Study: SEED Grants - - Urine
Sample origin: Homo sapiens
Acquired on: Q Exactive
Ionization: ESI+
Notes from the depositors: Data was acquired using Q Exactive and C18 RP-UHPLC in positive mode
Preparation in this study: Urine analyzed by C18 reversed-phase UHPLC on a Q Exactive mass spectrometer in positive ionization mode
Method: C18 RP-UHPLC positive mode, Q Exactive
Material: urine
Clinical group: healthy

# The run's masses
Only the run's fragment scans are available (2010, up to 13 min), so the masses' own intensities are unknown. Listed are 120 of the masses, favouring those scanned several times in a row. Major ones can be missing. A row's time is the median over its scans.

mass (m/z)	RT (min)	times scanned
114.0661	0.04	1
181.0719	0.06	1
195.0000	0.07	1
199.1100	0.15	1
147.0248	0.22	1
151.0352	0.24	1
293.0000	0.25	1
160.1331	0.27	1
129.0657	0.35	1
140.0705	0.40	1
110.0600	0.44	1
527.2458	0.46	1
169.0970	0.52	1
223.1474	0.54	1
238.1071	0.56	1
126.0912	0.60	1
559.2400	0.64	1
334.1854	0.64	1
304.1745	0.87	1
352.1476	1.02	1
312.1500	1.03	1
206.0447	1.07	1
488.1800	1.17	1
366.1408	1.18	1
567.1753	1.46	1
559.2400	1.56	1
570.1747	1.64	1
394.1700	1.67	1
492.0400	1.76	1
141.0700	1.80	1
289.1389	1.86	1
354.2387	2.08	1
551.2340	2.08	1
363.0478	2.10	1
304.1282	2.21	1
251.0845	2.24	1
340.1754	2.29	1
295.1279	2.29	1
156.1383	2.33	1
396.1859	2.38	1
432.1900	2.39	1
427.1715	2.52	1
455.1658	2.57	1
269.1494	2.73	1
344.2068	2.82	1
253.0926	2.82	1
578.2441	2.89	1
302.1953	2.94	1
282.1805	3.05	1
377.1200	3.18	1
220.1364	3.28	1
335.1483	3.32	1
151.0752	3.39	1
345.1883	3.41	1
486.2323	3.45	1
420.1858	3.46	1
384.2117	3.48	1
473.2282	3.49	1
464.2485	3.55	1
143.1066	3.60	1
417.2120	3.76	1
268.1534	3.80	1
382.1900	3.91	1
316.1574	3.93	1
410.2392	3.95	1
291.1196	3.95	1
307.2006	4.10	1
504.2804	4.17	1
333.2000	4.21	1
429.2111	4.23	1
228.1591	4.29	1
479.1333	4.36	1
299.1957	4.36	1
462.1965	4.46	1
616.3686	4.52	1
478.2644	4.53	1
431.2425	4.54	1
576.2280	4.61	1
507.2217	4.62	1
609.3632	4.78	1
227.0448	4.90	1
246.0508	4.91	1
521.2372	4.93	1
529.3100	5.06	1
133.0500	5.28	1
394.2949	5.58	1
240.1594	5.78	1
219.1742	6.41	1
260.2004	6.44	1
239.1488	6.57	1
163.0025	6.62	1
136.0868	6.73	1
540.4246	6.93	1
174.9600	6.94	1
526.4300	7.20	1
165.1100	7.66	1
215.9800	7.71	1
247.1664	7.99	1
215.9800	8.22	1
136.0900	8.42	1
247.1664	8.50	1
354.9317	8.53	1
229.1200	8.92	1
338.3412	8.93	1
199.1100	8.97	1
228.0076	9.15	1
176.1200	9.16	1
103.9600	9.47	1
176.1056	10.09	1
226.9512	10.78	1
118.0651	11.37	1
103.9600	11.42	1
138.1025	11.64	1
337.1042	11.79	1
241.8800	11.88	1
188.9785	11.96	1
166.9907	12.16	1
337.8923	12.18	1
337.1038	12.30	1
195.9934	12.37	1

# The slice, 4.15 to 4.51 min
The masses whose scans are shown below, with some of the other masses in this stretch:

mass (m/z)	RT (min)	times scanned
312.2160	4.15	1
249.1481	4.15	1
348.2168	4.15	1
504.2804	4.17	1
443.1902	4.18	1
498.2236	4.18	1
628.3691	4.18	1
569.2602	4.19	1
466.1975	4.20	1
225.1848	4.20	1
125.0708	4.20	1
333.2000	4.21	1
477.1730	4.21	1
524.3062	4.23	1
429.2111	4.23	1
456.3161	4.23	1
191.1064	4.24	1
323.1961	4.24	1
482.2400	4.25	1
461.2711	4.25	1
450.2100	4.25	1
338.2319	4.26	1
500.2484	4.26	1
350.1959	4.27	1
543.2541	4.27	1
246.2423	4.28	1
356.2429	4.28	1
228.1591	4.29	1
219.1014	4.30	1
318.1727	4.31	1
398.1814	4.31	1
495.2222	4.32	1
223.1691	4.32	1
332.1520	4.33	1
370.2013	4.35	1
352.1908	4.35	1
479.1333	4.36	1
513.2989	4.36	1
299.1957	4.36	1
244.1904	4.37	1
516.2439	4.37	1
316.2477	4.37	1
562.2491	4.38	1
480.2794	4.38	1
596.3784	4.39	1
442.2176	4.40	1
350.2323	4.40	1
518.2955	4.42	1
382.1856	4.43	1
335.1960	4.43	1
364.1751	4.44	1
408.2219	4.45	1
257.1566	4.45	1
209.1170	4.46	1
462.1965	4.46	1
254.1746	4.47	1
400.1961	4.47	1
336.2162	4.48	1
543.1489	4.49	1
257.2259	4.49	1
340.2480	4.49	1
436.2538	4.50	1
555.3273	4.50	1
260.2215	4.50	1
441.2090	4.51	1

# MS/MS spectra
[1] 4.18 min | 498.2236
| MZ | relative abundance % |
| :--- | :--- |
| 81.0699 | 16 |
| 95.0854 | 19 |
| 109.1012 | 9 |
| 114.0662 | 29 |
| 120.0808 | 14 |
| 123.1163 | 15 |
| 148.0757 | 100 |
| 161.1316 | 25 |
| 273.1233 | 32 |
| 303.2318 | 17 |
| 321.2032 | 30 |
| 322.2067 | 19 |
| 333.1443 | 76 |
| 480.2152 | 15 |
C26H32N3O7+; most likely C26H31N3O7 as [M+H]+. No structure assigned.
Peaks: 81.0699 = C6H9+; 95.0854 = C7H11+; 109.1012 = C8H13+; 114.0662 = C4H8N3O+; 120.0808 = C8H10N+; 123.1163 = C9H15+; 148.0757 = C9H10NO+; 161.1316 = C12H17+; 273.1233 = C15H17N2O3+; 333.1443 = C17H21N2O5+; 480.2152 = C26H30N3O6+ (H2O lost)

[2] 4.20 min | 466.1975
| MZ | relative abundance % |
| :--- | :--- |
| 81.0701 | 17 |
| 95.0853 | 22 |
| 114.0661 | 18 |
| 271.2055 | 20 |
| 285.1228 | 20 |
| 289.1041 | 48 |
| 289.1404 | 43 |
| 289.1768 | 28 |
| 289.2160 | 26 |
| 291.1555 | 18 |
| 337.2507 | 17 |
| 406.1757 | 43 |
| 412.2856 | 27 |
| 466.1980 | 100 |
Losses from the precursor: C2H4O2 to 406.1757. Low-mass fragments fit 114.0661 C4H8N3O+, 95.0853 C7H11+, 81.0701 C6H9+. Tentative formulas, best first: C25H28N3O6+ 0.14. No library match.

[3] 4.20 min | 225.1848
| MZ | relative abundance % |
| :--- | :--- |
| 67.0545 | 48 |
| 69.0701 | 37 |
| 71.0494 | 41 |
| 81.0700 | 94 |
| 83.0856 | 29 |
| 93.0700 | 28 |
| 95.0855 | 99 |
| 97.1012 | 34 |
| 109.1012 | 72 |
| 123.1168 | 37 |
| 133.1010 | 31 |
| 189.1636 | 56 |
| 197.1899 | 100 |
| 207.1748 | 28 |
Ion formula C14H25O2+; adduct and structure open.
Peaks: 67.0545 = C5H7+; 69.0701 = C5H9+; 71.0494 = C4H7O+; 81.0700 = C6H9+; 83.0856 = C6H11+; 93.0700 = C7H9+; 95.0855 = C7H11+; 97.1012 = C7H13+; 109.1012 = C8H13+; 123.1168 = C9H15+; 189.1636 = C14H21+ (2 H2O lost); 197.1899 = C13H25O+ (CO lost); 207.1748 = C14H23O+ (H2O lost)

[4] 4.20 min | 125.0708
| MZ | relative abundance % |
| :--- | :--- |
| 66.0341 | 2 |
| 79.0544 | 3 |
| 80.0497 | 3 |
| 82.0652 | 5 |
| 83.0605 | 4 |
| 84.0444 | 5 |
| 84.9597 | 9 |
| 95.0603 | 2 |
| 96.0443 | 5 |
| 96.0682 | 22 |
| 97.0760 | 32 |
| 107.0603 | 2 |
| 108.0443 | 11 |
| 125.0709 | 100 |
C6H9N2O+; most likely C6H8N2O as [M+H]+. No structure assigned.
Peaks: 66.0341 = C4H4N+ (C2H5NO lost); 80.0497 = C5H6N+ (CH3NO lost); 82.0652 = C5H8N+ (HNCO lost); 83.0605 = C4H7N2+ (C2H2O lost); 84.0444 = C4H6NO+ (C2H3N lost); 95.0603 = C5H7N2+ (CH2O lost); 96.0443 = C5H6NO+ (CH3N lost); 97.0760 = C5H9N2+ (CO lost); 107.0603 = C6H7N2+ (H2O lost); 108.0443 = C6H6NO+ (NH3 lost); 125.0709 = C6H9N2O+ (precursor)

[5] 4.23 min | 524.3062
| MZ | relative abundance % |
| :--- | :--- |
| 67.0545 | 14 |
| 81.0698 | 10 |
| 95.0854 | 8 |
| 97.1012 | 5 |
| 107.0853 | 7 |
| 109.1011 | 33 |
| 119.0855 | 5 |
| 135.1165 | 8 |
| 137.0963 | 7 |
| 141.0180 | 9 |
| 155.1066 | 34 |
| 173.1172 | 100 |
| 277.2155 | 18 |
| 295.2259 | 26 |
C24H46NO11+; most likely C24H42O11 as [M+NH4]+. No structure assigned. Class: Fatty Acyls.
Peaks: 67.0545 = C5H7+; 81.0698 = C6H9+; 95.0854 = C7H11+; 97.1012 = C7H13+; 107.0853 = C8H11+; 109.1011 = C8H13+; 119.0855 = C9H11+; 135.1165 = C10H15+; 137.0963 = C9H13O+; 141.0180 = C6H5O4+; 155.1066 = C9H15O2+; 173.1172 = C9H17O3+; 277.2155 = C18H29O2+; 295.2259 = C18H31O3+

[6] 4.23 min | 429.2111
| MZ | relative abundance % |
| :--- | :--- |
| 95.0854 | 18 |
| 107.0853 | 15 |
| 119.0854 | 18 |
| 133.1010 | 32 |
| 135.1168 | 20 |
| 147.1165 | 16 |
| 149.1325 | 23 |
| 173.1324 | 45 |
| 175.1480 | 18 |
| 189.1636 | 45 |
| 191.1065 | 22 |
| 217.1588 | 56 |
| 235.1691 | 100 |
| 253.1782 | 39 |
C21H33O9+; most likely C21H32O9 as [M+H]+. No structure assigned.
Peaks: 95.0854 = C7H11+; 107.0853 = C8H11+; 119.0854 = C9H11+; 133.1010 = C10H13+; 135.1168 = C10H15+; 147.1165 = C11H15+; 149.1325 = C11H17+; 173.1324 = C13H17+; 175.1480 = C13H19+; 189.1636 = C14H21+; 191.1065 = C12H15O2+; 217.1588 = C15H21O+; 235.1691 = C15H23O2+

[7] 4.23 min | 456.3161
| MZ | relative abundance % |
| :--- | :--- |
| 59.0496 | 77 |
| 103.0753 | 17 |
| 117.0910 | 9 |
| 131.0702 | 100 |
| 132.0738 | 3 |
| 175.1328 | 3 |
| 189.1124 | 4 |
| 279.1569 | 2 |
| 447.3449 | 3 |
C21H46NO9+; most likely C21H42O9 as [M+NH4]+. No structure assigned.
Peaks: 59.0496 = C3H7O+; 103.0753 = C5H11O2+; 117.0910 = C6H13O2+; 131.0702 = C6H11O3+; 189.1124 = C9H17O4+
Ranked candidates for C21H42O9 [M+NH4]+: CC(O)COC(C)COC(C)COC(C)COC(C)COC(C)COC(C)C(=O)O (in silico) (15%); CC(O)COC(C)COC(C)COC(C)COC(C)COC(C)COCCC(=O)O (5%); none of these (80%)

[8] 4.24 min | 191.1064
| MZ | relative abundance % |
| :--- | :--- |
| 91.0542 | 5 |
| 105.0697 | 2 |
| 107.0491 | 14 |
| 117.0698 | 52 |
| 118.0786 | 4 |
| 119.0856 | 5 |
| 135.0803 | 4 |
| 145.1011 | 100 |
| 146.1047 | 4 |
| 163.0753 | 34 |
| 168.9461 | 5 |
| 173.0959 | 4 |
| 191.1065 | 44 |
Ion formula C12H15O2+; adduct and structure open. May be an in-source fragment.
Peaks: 91.0542 = C7H7+; 107.0491 = C7H7O+ (C5H8O lost); 117.0698 = C9H9+ (C3H6O2 lost); 119.0856 = C9H11+ (C3H4O2 lost); 135.0803 = C9H11O+ (C3H4O lost); 145.1011 = C11H13+ (CH2O2 lost); 163.0753 = C10H11O2+ (C2H4 lost); 191.1065 = C12H15O2+ (precursor)

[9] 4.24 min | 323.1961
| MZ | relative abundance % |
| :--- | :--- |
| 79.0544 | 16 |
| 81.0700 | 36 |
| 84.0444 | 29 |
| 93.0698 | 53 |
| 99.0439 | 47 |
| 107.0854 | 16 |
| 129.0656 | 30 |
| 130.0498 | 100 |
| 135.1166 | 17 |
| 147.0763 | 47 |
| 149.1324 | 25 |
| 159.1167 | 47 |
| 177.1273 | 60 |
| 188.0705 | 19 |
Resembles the [M+H]+ spectrum of FA 11:2 amide of glutamine (m/z 311.1965); the precursor differs by +C. 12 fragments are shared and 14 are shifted. That gives C17H26N2O4 ([M+H]+). The formula is firmer than the structure.
Peaks: 79.0544 = C6H7+; 81.0700 = C6H9+; 84.0444 = C4H6NO+; 93.0698 = C7H9+; 107.0854 = C8H11+; 129.0656 = C5H9N2O2+; 130.0498 = C5H8NO3+; 135.1166 = C10H15+; 147.0763 = C5H11N2O3+; 149.1324 = C11H17+; 159.1167 = C12H15+; 177.1273 = C12H17O+

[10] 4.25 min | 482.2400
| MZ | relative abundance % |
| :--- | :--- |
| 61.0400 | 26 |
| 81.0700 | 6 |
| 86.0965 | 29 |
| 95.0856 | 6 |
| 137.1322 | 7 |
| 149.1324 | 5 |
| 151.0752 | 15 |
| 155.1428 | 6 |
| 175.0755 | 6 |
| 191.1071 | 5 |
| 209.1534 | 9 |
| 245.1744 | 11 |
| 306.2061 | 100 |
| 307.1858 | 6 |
Tentative composition C24H36NO9+. Another ion of the same compound would help confirm this.
Peaks: 81.0700 = C6H9+; 86.0965 = C5H12N+; 95.0856 = C7H11+; 137.1322 = C10H17+; 149.1324 = C11H17+; 151.0752 = C9H11O2+; 155.1428 = C10H19O+; 175.0755 = C11H11O2+; 191.1071 = C12H15O2+; 209.1534 = C13H21O2+; 245.1744 = C13H25O4+; 306.2061 = C18H28NO3+

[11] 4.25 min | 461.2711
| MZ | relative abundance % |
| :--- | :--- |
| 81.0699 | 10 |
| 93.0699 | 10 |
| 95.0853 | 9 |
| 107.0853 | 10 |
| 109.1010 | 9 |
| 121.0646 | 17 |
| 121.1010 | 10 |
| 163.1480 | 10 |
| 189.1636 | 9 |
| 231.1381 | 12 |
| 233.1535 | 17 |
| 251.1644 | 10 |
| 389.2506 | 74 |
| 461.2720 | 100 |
Appears at about the same time as scan 7, and the two masses fit one molecule, C21H42O9, as [M+NH4]+ there and [M+Na]+ here. The ion is then C21H42NaO9+.
Peaks: 81.0699 = C6H9+; 93.0699 = C7H9+; 95.0853 = C7H11+; 107.0853 = C8H11+; 109.1010 = C8H13+; 121.0646 = C8H9O+; 121.1010 = C9H13+; 163.1480 = C12H19+; 189.1636 = C14H21+; 231.1381 = C15H19O2+; 233.1535 = C15H21O2+; 251.1644 = C15H23O3+; 389.2506 = C18H38NaO7+ (C3H4O2 lost); 461.2720 = C21H42NaO9+ (precursor)

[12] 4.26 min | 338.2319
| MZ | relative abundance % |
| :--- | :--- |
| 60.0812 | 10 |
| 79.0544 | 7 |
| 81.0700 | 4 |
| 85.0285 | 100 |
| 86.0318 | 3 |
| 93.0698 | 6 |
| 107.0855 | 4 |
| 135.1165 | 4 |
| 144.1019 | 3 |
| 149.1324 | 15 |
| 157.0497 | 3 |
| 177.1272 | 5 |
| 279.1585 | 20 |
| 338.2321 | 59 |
Lipid: CAR 12:3 (C19H31NO4, [M+H]+). The chain is known only by its carbons and double bonds.
Peaks: 60.0812 = C3H10N+; 79.0544 = C6H7+; 85.0285 = C4H5O2+; 93.0698 = C7H9+; 149.1324 = C11H17+; 177.1272 = C12H17O+; 279.1585 = C16H23O4+ (C3H9N lost); 338.2321 = C19H32NO4+ (precursor)

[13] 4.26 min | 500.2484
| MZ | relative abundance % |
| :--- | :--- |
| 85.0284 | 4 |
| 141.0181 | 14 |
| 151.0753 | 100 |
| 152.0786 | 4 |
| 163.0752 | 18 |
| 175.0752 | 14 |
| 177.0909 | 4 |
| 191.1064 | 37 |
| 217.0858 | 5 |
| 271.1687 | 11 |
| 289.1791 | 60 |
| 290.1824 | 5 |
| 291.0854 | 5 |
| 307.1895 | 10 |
C24H38NO10+; most likely C24H34O10 as [M+NH4]+. No structure assigned.
Peaks: 141.0181 = C6H5O4+; 151.0753 = C9H11O2+; 163.0752 = C10H11O2+; 175.0752 = C11H11O2+; 177.0909 = C11H13O2+; 191.1064 = C12H15O2+; 217.0858 = C13H13O3+; 271.1687 = C18H23O2+; 289.1791 = C18H25O3+; 307.1895 = C18H27O4+

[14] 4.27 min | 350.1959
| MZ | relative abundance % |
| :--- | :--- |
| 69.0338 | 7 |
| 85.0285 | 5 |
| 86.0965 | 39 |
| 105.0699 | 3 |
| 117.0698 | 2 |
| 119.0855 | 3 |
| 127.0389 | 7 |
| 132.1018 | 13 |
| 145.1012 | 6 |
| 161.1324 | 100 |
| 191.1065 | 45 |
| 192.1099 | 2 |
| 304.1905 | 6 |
Ion formula C19H28NO5+; adduct and structure open.
Peaks: 69.0338 = C4H5O+; 85.0285 = C4H5O2+; 86.0965 = C5H12N+; 127.0389 = C6H7O3+; 132.1018 = C6H14NO2+; 145.1012 = C11H13+; 161.1324 = C12H17+; 191.1065 = C12H15O2+; 304.1905 = C18H26NO3+ (CH2O2 lost)

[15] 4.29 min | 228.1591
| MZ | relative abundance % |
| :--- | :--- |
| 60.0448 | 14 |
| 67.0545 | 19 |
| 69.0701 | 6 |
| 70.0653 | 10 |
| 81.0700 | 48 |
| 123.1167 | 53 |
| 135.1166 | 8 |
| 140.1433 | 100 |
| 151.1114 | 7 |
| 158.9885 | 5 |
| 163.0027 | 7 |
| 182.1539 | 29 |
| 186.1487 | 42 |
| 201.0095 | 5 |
C12H22NO3+; most likely C12H21NO3 as [M+H]+. No structure assigned.
Peaks: 60.0448 = C2H6NO+; 67.0545 = C5H7+; 69.0701 = C5H9+; 70.0653 = C4H8N+; 81.0700 = C6H9+; 123.1167 = C9H15+; 135.1166 = C10H15+ (C2H7NO3 lost); 140.1433 = C9H18N+ (C3H4O3 lost); 151.1114 = C10H15O+ (C2H7NO2 lost); 182.1539 = C11H20NO+ (CH2O2 lost); 186.1487 = C10H20NO2+ (C2H2O lost)
Ranked candidates for C12H21NO3 [M+H]+: CCCCCC=CCC(NC(C)=O)C(=O)O (in silico) (13%); none of these (87%)

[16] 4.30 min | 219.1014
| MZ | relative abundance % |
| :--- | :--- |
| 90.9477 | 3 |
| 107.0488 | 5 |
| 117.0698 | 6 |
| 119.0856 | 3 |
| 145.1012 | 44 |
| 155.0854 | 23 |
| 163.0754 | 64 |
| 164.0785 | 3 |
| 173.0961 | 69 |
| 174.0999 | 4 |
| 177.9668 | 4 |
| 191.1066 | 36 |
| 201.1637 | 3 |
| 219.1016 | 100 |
Ion formula C13H15O3+; adduct and structure open. Class: Phenylpropanoic acids.
Peaks: 107.0488 = C7H7O+; 117.0698 = C9H9+; 145.1012 = C11H13+ (C2H2O3 lost); 155.0854 = C12H11+ (CH2O2 + H2O lost); 163.0754 = C10H11O2+ (C3H4O lost); 173.0961 = C12H13O+ (CH2O2 lost); 191.1066 = C12H15O2+ (CO lost); 219.1016 = C13H15O3+ (precursor)

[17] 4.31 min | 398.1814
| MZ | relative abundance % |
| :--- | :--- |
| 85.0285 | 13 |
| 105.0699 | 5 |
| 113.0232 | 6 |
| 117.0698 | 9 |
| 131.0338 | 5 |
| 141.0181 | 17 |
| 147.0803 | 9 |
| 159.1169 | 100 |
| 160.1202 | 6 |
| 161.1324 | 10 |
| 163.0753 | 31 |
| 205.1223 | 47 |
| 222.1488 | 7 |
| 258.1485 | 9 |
C19H28NO8+; most likely C19H24O8 as [M+NH4]+. No structure assigned. Class: Organooxygen compounds.
Peaks: 85.0285 = C4H5O2+; 105.0699 = C8H9+; 113.0232 = C5H5O3+; 117.0698 = C9H9+; 131.0338 = C5H7O4+; 141.0181 = C6H5O4+; 147.0803 = C10H11O+; 159.1169 = C12H15+; 161.1324 = C12H17+; 163.0753 = C10H11O2+; 205.1223 = C13H17O2+; 222.1488 = C13H20NO2+; 258.1485 = C16H20NO2+

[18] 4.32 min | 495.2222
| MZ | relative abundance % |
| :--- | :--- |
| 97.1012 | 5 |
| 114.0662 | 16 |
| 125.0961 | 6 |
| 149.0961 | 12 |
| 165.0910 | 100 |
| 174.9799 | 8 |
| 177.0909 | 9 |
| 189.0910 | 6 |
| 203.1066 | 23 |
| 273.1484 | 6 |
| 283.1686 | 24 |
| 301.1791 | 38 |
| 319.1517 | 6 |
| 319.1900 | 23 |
Ion formula C25H35O10+; adduct and structure open.
Peaks: 97.1012 = C7H13+; 125.0961 = C8H13O+; 149.0961 = C10H13O+; 165.0910 = C10H13O2+; 177.0909 = C11H13O2+; 189.0910 = C12H13O2+; 203.1066 = C13H15O2+; 273.1484 = C17H21O3+; 283.1686 = C19H23O2+; 301.1791 = C19H25O3+; 319.1900 = C19H27O4+

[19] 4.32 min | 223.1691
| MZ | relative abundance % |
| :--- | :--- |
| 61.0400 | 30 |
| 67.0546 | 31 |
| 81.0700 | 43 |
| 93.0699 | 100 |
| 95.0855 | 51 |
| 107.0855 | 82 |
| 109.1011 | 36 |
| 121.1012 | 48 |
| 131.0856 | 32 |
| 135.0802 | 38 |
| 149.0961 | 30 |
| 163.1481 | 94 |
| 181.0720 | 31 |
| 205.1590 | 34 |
Ion formula C14H23O2+; adduct and structure open.
Peaks: 67.0546 = C5H7+; 81.0700 = C6H9+; 93.0699 = C7H9+; 95.0855 = C7H11+; 107.0855 = C8H11+; 109.1011 = C8H13+; 121.1012 = C9H13+; 135.0802 = C9H11O+ (C5H12O lost); 149.0961 = C10H13O+ (C4H10O lost); 163.1481 = C12H19+ (C2H4O2 lost); 205.1590 = C14H21O+ (H2O lost)

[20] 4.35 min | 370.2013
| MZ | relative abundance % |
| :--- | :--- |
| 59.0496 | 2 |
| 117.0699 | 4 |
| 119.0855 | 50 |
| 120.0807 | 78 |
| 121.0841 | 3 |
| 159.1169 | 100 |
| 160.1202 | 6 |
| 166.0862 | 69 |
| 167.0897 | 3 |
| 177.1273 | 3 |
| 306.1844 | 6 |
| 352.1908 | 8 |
Ion formula C22H28NO4+; adduct and structure open.
Peaks: 117.0699 = C9H9+; 119.0855 = C9H11+; 120.0807 = C8H10N+; 159.1169 = C12H15+; 166.0862 = C9H12NO2+; 306.1844 = C21H24NO+ (CH2O2 + H2O lost); 352.1908 = C22H26NO3+ (H2O lost)

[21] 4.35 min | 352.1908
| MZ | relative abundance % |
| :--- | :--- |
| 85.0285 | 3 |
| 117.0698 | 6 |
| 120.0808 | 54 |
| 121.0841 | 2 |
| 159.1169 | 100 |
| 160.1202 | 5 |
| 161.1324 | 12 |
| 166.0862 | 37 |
Ion formula C22H26NO3+; adduct and structure open.
Peaks: 117.0698 = C9H9+; 120.0808 = C8H10N+; 159.1169 = C12H15+; 161.1324 = C12H17+; 166.0862 = C9H12NO2+

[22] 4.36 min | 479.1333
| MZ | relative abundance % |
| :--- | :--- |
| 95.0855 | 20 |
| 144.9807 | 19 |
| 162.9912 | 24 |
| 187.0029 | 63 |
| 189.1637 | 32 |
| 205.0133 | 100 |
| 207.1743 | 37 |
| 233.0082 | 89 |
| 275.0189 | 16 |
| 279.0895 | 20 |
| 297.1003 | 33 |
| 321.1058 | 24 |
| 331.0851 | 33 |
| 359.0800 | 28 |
Low-mass fragments fit 95.0855 C7H11+. Formula: undetermined. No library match.

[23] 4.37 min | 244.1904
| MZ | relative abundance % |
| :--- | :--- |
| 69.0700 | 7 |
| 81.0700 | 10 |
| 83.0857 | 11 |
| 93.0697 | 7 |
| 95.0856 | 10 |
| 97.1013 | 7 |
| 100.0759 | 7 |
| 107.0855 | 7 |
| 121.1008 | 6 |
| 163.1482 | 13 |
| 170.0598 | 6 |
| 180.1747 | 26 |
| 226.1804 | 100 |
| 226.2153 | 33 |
C13H26NO3+; most likely C13H25NO3 as [M+H]+. No structure assigned.
Peaks: 69.0700 = C5H9+; 81.0700 = C6H9+; 83.0857 = C6H11+; 93.0697 = C7H9+; 95.0856 = C7H11+; 97.1013 = C7H13+; 100.0759 = C5H10NO+; 107.0855 = C8H11+; 121.1008 = C9H13+; 163.1482 = C12H19+; 180.1747 = C12H22N+ (CH2O2 + H2O lost); 226.1804 = C13H24NO2+ (H2O lost)
Ranked candidates for C13H25NO3 [M+H]+: 13-amino-13-oxotridecanoic acid, NC(=O)CCCCCCCCCCCC(=O)O (in silico) (21%); none of these (79%)

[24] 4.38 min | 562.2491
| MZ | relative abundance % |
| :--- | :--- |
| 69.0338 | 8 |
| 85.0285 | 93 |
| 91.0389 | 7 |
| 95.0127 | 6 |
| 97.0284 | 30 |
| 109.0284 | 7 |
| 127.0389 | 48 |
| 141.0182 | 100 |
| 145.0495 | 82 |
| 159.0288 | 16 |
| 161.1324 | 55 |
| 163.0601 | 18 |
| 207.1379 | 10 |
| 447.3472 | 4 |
C25H40NO13+; most likely C25H36O13 as [M+NH4]+. No structure assigned. Class: Organooxygen compounds.
Peaks: 69.0338 = C4H5O+; 85.0285 = C4H5O2+; 91.0389 = C3H7O3+; 95.0127 = C5H3O2+; 97.0284 = C5H5O2+; 109.0284 = C6H5O2+; 127.0389 = C6H7O3+; 141.0182 = C6H5O4+; 145.0495 = C6H9O4+; 159.0288 = C6H7O5+; 161.1324 = C12H17+; 163.0601 = C6H11O5+; 207.1379 = C13H19O2+

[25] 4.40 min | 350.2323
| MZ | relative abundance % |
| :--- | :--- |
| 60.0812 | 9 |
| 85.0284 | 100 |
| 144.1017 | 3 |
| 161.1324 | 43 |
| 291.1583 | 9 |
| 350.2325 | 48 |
Ion formula C20H32NO4+; adduct and structure open.
Peaks: 60.0812 = C3H10N+; 85.0284 = C4H5O2+; 161.1324 = C12H17+; 291.1583 = C17H23O4+ (C3H9N lost); 350.2325 = C20H32NO4+ (precursor)

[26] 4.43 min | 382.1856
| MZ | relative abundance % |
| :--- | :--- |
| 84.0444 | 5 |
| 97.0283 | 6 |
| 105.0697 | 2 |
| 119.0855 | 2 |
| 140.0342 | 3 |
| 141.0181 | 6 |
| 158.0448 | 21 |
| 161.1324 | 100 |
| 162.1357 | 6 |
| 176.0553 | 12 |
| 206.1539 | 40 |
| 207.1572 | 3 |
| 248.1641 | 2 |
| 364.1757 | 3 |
C19H28NO7+; most likely C19H27NO7 as [M+H]+. No structure assigned.
Peaks: 84.0444 = C4H6NO+; 97.0283 = C5H5O2+; 141.0181 = C6H5O4+; 158.0448 = C6H8NO4+; 161.1324 = C12H17+; 176.0553 = C6H10NO5+; 206.1539 = C13H20NO+

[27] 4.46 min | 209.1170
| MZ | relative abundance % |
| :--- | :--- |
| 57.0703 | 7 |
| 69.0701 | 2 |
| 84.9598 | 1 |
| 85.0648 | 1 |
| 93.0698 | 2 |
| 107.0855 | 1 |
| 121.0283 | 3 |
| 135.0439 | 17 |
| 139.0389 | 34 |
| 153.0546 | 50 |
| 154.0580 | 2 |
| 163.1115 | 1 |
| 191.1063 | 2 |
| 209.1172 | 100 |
Ion formula C12H17O3+; adduct and structure open.
Peaks: 57.0703 = C4H9+; 121.0283 = C7H5O2+ (C5H12O lost); 135.0439 = C8H7O2+ (C4H10O lost); 139.0389 = C7H7O3+ (C5H10 lost); 153.0546 = C8H9O3+ (C4H8 lost); 209.1172 = C12H17O3+ (precursor)

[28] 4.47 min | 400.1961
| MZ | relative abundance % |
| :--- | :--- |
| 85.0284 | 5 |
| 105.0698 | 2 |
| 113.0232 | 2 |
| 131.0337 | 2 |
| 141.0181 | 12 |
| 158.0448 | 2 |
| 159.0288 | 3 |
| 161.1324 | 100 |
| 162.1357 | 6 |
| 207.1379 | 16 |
[M+NH4]+ of C19H26O8; probably CC(C)Cc1ccc(C(C)C(=O)OC2OC(C(=O)O)C(O)C(O)C2O)cc1 or a near isomer. Class: Organooxygen compounds.
Peaks: 85.0284 = C4H5O2+; 141.0181 = C6H5O4+; 161.1324 = C12H17+; 207.1379 = C13H19O2+

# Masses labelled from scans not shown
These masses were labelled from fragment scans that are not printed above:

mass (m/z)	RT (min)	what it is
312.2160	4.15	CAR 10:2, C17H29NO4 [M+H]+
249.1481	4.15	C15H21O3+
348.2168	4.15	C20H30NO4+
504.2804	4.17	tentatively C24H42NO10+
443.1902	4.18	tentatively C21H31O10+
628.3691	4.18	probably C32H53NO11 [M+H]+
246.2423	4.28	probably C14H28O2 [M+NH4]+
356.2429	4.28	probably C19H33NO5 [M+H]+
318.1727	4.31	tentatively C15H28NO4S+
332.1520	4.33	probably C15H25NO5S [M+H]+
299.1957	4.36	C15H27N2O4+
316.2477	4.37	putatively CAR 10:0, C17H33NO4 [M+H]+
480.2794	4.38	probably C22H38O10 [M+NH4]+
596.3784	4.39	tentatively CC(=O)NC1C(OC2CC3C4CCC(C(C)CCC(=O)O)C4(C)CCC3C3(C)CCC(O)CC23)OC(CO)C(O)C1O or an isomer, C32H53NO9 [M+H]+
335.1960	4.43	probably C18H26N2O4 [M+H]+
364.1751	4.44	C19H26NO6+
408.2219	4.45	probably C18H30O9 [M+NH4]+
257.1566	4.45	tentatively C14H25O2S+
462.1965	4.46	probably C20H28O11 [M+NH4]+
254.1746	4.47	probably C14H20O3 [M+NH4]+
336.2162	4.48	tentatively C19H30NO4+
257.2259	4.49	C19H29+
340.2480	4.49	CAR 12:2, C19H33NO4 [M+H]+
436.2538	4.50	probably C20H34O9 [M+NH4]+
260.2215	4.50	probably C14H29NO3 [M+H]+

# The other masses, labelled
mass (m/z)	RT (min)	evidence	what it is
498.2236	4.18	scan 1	probably C26H31N3O7 [M+H]+
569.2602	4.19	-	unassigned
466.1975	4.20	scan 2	unassigned
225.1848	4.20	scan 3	C14H25O2+
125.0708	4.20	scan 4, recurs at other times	probably C6H8N2O [M+H]+ (perhaps background, or a peak's tail)
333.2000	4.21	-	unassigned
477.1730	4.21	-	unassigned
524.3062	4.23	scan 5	probably C24H42O11 [M+NH4]+
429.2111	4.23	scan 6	probably C21H32O9 [M+H]+
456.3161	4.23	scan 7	probably C21H42O9 [M+NH4]+
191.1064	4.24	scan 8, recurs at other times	C12H15O2+ (perhaps background, or a peak's tail)
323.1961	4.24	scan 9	probably C17H26N2O4 [M+H]+
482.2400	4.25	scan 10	tentatively C24H36NO9+
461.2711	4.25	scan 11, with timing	probably [M+Na]+ of the molecule that gives 456.3161 (C21H42O9)
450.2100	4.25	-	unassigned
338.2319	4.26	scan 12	CAR 12:3, C19H31NO4 [M+H]+
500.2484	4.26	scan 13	probably C24H34O10 [M+NH4]+
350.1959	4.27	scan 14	C19H28NO5+
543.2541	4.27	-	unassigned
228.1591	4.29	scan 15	probably C12H21NO3 [M+H]+
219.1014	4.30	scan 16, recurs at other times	C13H15O3+ (perhaps background, or a peak's tail)
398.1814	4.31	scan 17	probably C19H24O8 [M+NH4]+
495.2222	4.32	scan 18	C25H35O10+
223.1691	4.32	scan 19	C14H23O2+
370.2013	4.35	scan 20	C22H28NO4+
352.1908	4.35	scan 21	C22H26NO3+
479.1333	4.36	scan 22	unassigned
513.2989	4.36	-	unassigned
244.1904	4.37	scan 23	probably C13H25NO3 [M+H]+
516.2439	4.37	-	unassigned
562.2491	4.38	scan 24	probably C25H36O13 [M+NH4]+
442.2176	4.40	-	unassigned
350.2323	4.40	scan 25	C20H32NO4+
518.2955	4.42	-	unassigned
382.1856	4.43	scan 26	probably C19H27NO7 [M+H]+
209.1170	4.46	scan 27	C12H17O3+
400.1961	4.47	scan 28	likely CC(C)Cc1ccc(C(C)C(=O)OC2OC(C(=O)O)C(O)C(O)C2O)cc1 or an isomer, C19H26O8 [M+NH4]+
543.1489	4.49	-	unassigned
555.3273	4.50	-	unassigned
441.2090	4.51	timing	probably [M+Na]+ of the molecule that gives 436.2538 (C20H34O9)

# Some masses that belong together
- At 4.23 min, 2 masses probably come from one molecule, C21H42O9: 456.3161 [M+NH4]+ and 461.2711 [M+Na]+.
- At 4.50 min, 2 masses probably come from one molecule, C20H34O9: 436.2538 [M+NH4]+ and 441.2090 [M+Na]+.